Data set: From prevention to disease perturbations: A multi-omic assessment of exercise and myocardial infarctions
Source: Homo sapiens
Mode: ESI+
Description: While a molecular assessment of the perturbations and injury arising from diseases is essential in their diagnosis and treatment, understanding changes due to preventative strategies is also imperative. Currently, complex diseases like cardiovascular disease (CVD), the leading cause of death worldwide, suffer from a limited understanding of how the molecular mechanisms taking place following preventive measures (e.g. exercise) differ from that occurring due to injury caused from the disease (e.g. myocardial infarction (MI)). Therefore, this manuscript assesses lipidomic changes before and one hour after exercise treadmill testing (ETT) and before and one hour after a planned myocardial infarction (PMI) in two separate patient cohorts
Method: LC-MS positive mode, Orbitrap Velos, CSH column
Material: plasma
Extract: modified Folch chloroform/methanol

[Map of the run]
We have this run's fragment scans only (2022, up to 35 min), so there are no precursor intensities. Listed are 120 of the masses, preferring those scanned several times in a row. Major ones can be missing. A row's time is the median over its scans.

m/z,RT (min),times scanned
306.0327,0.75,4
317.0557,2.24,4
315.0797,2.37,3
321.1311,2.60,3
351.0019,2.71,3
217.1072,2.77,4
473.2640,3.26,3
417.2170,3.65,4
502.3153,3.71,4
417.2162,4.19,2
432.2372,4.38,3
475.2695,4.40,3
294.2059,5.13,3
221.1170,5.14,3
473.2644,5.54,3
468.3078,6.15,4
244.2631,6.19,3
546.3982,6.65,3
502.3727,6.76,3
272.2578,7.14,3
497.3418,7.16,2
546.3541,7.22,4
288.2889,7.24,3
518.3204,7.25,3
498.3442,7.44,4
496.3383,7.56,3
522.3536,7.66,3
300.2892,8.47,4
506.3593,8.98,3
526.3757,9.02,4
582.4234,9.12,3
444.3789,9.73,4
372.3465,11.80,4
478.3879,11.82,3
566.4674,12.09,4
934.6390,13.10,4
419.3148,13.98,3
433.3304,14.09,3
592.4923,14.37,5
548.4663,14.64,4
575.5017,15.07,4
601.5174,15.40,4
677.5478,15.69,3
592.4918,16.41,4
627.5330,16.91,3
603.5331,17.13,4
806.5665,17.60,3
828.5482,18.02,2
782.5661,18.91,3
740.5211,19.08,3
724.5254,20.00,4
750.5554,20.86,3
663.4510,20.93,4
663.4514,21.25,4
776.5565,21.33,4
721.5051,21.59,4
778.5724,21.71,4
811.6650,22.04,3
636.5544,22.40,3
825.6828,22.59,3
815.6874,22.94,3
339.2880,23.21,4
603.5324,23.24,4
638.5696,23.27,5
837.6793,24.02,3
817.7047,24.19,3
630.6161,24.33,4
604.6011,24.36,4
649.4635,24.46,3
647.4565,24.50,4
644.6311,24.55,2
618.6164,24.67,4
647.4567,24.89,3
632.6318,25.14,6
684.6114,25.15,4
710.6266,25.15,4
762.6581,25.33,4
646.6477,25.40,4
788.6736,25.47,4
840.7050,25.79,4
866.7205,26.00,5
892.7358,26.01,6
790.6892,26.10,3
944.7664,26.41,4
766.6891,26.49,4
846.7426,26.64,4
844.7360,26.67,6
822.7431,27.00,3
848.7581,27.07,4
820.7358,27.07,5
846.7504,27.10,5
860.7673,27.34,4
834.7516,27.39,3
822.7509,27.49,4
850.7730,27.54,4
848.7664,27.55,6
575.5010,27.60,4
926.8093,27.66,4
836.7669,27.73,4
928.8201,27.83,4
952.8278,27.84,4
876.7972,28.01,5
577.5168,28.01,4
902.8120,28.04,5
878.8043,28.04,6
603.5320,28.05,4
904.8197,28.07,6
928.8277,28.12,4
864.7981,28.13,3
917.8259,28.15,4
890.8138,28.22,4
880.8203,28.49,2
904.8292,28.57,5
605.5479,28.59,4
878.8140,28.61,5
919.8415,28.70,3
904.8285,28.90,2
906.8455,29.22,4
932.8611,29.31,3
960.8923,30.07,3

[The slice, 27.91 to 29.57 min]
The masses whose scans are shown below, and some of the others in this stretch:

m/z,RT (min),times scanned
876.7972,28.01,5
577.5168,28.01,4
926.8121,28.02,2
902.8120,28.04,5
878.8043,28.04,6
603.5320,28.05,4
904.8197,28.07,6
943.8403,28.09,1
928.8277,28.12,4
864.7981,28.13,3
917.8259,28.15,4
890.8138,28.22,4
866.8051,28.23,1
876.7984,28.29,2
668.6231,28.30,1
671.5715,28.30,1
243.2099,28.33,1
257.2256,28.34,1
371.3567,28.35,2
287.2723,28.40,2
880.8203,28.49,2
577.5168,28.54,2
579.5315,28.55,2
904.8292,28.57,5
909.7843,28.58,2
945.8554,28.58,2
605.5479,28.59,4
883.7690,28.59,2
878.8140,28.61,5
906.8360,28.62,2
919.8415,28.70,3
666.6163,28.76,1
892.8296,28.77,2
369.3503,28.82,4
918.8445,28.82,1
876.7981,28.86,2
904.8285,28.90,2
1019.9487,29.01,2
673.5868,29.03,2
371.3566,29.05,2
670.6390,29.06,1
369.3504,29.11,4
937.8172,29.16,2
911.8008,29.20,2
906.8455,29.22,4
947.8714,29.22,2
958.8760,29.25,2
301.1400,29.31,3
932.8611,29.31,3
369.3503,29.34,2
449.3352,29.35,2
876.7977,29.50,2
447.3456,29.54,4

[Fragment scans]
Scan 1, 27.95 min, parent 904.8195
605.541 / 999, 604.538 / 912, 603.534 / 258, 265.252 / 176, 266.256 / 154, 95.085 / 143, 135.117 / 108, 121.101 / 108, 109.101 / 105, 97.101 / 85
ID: Best ion formula, uncertain: C57H108NO6+. What was isolated is the M+2 isotope of that ion.

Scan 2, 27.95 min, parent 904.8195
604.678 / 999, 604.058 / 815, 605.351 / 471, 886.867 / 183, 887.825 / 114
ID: Best ion formula, uncertain: C57H108NO6+. What was isolated is the M+2 isotope of that ion.

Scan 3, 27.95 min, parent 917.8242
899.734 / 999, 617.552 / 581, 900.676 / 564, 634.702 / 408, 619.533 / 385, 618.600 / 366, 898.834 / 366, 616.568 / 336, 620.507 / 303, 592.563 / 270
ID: Best ion formula, uncertain: C57H109N2O6+. This ion alone may not settle the call.

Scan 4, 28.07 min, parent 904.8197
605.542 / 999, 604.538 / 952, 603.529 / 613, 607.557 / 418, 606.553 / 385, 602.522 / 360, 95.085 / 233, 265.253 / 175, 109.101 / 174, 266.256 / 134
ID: Best ion formula, uncertain: C57H108NO6+. What was isolated is the M+2 isotope of that ion.

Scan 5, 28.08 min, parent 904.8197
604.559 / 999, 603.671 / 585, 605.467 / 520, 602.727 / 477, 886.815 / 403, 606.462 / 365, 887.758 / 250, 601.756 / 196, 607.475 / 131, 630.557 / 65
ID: Best ion formula, uncertain: C57H108NO6+. What was isolated is the M+2 isotope of that ion.

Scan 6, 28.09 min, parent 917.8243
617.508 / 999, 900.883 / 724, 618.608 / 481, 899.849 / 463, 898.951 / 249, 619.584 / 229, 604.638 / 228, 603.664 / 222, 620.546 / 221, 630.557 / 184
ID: Best ion formula, uncertain: C57H109N2O6+. This scan alone may not settle the call.

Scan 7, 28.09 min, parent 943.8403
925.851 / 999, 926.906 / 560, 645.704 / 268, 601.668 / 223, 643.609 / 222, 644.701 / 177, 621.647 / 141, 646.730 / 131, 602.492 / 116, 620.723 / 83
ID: Best ion formula, uncertain: C59H111N2O6+. This ion alone may not settle the call.

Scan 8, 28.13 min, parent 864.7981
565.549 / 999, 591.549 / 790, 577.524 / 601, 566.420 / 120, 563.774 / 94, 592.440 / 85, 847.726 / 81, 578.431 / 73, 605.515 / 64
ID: Best ion formula, uncertain: C54H106NO6+.

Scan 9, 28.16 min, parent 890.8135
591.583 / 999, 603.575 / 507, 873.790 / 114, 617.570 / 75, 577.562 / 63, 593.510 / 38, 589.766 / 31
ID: Composition C56H108NO6+; not identified further. This scan alone may not settle the call.

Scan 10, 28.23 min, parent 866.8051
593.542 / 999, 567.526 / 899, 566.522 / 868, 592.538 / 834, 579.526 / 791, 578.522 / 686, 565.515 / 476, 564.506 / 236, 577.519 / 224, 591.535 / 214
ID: Composition C54H106NO6+; not identified further. What was isolated is the M+2 isotope of that ion.

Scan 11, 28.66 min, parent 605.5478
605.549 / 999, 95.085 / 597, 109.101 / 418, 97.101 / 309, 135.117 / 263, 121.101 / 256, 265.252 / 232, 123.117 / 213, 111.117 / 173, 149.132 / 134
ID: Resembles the [M+H-H2O]+ spectrum of DG 34:1 (m/z 577.5190); the precursor differs by +C2H4. 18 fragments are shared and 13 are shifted. Ion formula C39H73O4+. The formula is firmer than the structure.
Assigned peaks:
- 95.085: C7H11+
- 97.101: C7H13+
- 109.101: C8H13+
- 111.117: C8H15+
- 121.101: C9H13+
- 123.117: C9H15+
- 135.117: C10H15+
- 149.132: C11H17+
- 265.252: C18H33O+
- 605.549: C39H73O4+ precursor

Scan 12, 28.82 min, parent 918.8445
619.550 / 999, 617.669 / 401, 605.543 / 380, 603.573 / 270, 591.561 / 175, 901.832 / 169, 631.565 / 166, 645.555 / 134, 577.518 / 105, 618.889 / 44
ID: Composition C58H112NO6+; not identified further.
Assigned peaks:
- 577.518: C37H69O4+
- 603.573: C40H75O3+
- 619.550: C39H73NO4+•
- 631.565: C41H75O4+

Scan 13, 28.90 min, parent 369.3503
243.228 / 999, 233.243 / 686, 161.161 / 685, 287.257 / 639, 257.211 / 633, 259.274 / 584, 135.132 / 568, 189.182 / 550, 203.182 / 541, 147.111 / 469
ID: Best ion formula, uncertain: C27H45+. Some main peaks are unassigned, so the spectrum may be mixed.

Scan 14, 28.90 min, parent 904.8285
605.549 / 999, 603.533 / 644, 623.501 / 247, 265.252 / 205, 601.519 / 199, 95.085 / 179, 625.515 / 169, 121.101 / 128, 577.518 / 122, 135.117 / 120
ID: Level 3: TG 54:2 | C57H106O6 | [M+NH4]+. Sum composition; the individual chains are not resolved.
Assigned peaks:
- 95.085: C7H11+
- 121.101: C9H13+
- 135.117: C10H15+
- 265.252: C18H33O+
- 577.518: C37H69O4+
- 603.533: C39H71O4+
- 605.549: C39H73O4+

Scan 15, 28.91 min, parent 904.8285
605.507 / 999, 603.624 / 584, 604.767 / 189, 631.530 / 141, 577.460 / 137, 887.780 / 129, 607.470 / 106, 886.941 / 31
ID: Best ion formula, uncertain: C57H110NO6+.

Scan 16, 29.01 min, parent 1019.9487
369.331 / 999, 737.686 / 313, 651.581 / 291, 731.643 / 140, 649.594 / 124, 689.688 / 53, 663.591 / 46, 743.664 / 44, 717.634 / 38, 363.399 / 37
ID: Best ion formula, uncertain: C72H123O2+. This scan alone may not settle the call. Some main peaks are unassigned, so the spectrum may be mixed.

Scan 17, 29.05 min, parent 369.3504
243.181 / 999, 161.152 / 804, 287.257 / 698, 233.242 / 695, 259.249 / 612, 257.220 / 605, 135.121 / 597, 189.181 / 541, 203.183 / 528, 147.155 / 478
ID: Composition C27H45+; not identified further. This scan alone may not settle the call. Some main peaks are unassigned, so the spectrum may be mixed.

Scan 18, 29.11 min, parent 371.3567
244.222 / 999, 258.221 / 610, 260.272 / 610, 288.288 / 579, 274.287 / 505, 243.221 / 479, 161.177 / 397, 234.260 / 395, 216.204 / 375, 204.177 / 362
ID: Best ion formula, uncertain: C27H45+. What was isolated is the M+2 isotope of that ion.

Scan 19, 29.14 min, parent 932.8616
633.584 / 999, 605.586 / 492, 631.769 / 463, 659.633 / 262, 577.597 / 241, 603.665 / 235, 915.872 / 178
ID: Composition C59H114NO6+; not identified further.

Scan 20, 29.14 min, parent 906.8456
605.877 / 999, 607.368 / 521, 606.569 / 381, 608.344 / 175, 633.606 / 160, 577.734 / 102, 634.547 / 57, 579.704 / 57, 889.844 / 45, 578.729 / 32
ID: Best ion formula, uncertain: C57H112NO6+. Some main peaks are unassigned, so the spectrum may be mixed.

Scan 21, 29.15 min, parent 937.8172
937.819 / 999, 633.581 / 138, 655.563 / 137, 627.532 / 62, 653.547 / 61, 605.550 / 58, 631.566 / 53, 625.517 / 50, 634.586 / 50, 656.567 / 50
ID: Ion C59H110NaO6+, likely [M+Na]+ of C59H110O6; structure open. Class: Glycerolipids.
Assigned peaks:
- 605.550: C39H73O4+
- 625.517: C39H70NaO4+
- 653.547: C41H74NaO4+
- 937.819: C59H110NaO6+ precursor

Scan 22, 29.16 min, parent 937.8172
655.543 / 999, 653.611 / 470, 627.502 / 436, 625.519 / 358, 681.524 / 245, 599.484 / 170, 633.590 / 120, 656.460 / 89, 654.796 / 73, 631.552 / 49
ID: Composition C59H110NaO6+; not identified further. This scan alone may not settle the call.

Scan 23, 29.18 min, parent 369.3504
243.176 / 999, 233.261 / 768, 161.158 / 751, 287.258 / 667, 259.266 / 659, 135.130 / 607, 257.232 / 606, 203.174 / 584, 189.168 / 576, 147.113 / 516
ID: Best ion formula, uncertain: C27H45+. This scan alone may not settle the call. Some main peaks are unassigned, so the spectrum may be mixed.

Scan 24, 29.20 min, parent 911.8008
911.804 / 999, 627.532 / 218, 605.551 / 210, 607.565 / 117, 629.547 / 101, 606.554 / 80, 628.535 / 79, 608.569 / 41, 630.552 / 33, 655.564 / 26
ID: Ion C57H108NaO6+, likely [M+Na]+ of C57H108O6; structure open. Class: Glycerolipids.
Assigned peaks:
- 605.551: C39H73O4+
- 627.532: C39H72NaO4+
- 655.564: C41H76NaO4+
- 911.804: C57H108NaO6+ precursor

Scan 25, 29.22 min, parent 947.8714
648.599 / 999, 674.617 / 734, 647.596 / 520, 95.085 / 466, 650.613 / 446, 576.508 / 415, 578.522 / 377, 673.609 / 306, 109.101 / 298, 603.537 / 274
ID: Best ion formula, uncertain: C59H115N2O6+. This scan alone may not settle the call.

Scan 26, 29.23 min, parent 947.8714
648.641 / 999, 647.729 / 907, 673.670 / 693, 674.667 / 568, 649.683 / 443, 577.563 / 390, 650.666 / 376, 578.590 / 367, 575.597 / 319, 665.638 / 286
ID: Best ion formula, uncertain: C59H115N2O6+. This scan alone may not settle the call.
Assigned peaks:
- 649.683: C44H89O2+

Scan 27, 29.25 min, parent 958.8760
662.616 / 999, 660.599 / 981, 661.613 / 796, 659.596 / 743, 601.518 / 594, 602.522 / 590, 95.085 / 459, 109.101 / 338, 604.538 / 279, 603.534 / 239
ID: Lipid: TG 58:3 (C61H112O6, [M+NH4]+). Only the total of carbons and double bonds is known.
Assigned peaks:
- 95.085: C7H11+
- 109.101: C8H13+
- 601.518: C39H69O4+
- 603.534: C39H71O4+
- 659.596: C43H79O4+
- 661.613: C43H81O4+

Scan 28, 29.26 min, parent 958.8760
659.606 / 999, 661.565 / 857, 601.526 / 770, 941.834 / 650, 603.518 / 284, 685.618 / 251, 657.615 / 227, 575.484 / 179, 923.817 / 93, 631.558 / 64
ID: Composition C61H116NO6+; not identified further. This scan alone may not settle the call.
Assigned peaks:
- 657.615: C44H81O3+
- 661.565: C41H75NO5+•

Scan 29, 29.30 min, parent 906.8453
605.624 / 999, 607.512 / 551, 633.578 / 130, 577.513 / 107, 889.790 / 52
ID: Appears at about the same time as scan 24, and the two masses fit one molecule, C57H108O6, as [M+Na]+ there and [M+NH4]+ here. The ion is then C57H112NO6+.
Assigned peaks:
- 605.624: C41H81O2+
- 633.578: C41H77O4+

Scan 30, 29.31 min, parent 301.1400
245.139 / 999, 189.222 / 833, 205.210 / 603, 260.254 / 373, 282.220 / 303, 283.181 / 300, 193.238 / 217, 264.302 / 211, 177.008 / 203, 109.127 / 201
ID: Best ion formula, uncertain: C16H22NaO4+. This scan alone may not settle the call.

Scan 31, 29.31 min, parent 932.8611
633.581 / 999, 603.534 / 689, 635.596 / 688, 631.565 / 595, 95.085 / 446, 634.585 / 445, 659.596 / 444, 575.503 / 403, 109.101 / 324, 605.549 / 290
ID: triacylglycerol; TG 56:2; C59H110O6; [M+NH4]+. Only the total of carbons and double bonds is known.
Assigned peaks:
- 95.085: C7H11+
- 109.101: C8H13+
- 575.503: C37H67O4+
- 603.534: C39H71O4+
- 605.549: C39H73O4+
- 631.565: C41H75O4+
- 633.581: C41H77O4+
- 635.596: C41H79O4+
- 659.596: C43H79O4+

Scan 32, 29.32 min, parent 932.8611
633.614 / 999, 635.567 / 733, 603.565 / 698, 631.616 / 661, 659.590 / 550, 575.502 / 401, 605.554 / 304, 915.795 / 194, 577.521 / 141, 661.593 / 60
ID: Composition C59H114NO6+; not identified further.

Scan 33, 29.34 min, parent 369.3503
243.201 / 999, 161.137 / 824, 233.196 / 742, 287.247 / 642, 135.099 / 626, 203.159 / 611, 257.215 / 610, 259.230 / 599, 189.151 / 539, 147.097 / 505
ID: Best ion formula, uncertain: C27H45+. This scan alone may not settle the call. Some main peaks are unassigned, so the spectrum may be mixed.

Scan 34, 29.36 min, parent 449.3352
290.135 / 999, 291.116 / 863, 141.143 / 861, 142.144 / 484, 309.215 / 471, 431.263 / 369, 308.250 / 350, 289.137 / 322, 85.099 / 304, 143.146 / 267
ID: Best ion formula, uncertain: C26H45N2O4+. This scan alone may not settle the call. Some main peaks are unassigned, so the spectrum may be mixed.

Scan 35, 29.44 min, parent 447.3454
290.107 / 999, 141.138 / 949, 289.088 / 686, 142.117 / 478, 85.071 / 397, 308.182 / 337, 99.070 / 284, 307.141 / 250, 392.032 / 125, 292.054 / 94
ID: Best ion formula, uncertain: C28H47O4+. This scan alone may not settle the call. Some main peaks are unassigned, so the spectrum may be mixed.

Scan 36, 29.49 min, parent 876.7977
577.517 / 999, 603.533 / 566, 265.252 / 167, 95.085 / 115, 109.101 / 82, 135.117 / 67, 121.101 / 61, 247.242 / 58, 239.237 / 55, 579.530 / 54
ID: Level 3: TG 52:2 | C55H102O6 | [M+NH4]+. Sum composition; the individual chains are not resolved.
Assigned peaks:
- 95.085: C7H11+
- 109.101: C8H13+
- 121.101: C9H13+
- 135.117: C10H15+
- 239.237: C16H31O+
- 247.242: C18H31+
- 265.252: C18H33O+
- 577.517: C37H69O4+
- 603.533: C39H71O4+

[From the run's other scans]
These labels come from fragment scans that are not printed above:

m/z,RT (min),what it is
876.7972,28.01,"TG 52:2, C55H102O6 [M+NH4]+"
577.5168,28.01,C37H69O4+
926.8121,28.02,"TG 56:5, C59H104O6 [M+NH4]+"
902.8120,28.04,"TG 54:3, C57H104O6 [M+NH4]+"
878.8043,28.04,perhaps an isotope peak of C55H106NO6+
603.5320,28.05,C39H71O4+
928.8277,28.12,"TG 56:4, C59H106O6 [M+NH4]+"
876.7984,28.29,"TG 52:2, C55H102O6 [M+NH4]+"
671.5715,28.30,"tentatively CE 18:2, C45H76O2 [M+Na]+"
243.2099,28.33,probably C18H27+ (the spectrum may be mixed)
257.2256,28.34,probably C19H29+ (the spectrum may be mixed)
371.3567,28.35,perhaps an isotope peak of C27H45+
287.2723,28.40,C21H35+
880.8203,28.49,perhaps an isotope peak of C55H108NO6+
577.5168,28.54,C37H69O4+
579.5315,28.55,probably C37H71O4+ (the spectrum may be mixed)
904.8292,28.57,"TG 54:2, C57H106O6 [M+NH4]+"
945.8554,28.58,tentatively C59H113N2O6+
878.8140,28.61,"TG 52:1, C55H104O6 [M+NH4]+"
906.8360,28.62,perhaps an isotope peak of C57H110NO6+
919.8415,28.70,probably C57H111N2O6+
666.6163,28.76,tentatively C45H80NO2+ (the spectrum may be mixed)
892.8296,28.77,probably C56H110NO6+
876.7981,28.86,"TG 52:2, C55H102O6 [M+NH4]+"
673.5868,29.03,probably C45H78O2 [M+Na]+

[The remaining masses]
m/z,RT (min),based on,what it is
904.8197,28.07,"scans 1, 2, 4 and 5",perhaps an isotope peak of C57H108NO6+
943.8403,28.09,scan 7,tentatively C59H111N2O6+
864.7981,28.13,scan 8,tentatively C54H106NO6+
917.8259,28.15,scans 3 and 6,tentatively C57H109N2O6+
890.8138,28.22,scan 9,probably C56H108NO6+
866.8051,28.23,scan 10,perhaps an isotope peak of C54H106NO6+
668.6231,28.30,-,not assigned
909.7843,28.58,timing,probably [M+Na]+ of the molecule that gives 904.8292 (TG 54:2)
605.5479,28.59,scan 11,C39H73O4+
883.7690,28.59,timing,probably [M+Na]+ of the molecule that gives 878.8140 (TG 52:1)
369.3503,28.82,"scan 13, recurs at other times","tentatively C27H45+ (the spectrum may be mixed) (perhaps background, or a peak's tail)"
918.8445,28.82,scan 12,C58H112NO6+
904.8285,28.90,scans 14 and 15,"TG 54:2, C57H106O6 [M+NH4]+"
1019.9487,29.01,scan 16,tentatively C72H123O2+ (the spectrum may be mixed)
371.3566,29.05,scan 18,perhaps an isotope peak of C27H45+
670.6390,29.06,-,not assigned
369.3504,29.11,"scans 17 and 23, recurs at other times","probably C27H45+ (the spectrum may be mixed) (perhaps background, or a peak's tail)"
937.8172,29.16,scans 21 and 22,probably C59H110O6 [M+Na]+
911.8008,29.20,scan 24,probably C57H108O6 [M+Na]+
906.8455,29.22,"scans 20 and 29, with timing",probably [M+NH4]+ of the molecule that gives 911.8008 (C57H108O6)
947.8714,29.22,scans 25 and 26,tentatively C59H115N2O6+
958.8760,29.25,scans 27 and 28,"TG 58:3, C61H112O6 [M+NH4]+"
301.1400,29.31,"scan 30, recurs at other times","tentatively C16H22NaO4+ (perhaps background, or a peak's tail)"
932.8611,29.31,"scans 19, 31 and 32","TG 56:2, C59H110O6 [M+NH4]+"
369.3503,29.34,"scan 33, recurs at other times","tentatively C27H45+ (the spectrum may be mixed) (perhaps background, or a peak's tail)"
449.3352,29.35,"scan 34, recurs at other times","tentatively C26H45N2O4+ (the spectrum may be mixed) (perhaps background, or a peak's tail)"
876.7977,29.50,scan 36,"TG 52:2, C55H102O6 [M+NH4]+"
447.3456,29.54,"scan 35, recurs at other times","tentatively C28H47O4+ (the spectrum may be mixed) (perhaps background, or a peak's tail)"

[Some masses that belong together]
- At 28.57 min, 2 masses probably come from one molecule, TG 54:2 (C57H106O6): 904.8292 [M+NH4]+ and 909.7843 [M+Na]+.
- At 28.61 min, 2 masses probably come from one molecule, TG 52:1 (C55H104O6): 878.8140 [M+NH4]+ and 883.7690 [M+Na]+.
- At 29.20 min, 2 masses probably come from one molecule, C57H108O6: 911.8008 [M+Na]+ and 906.8455 [M+NH4]+.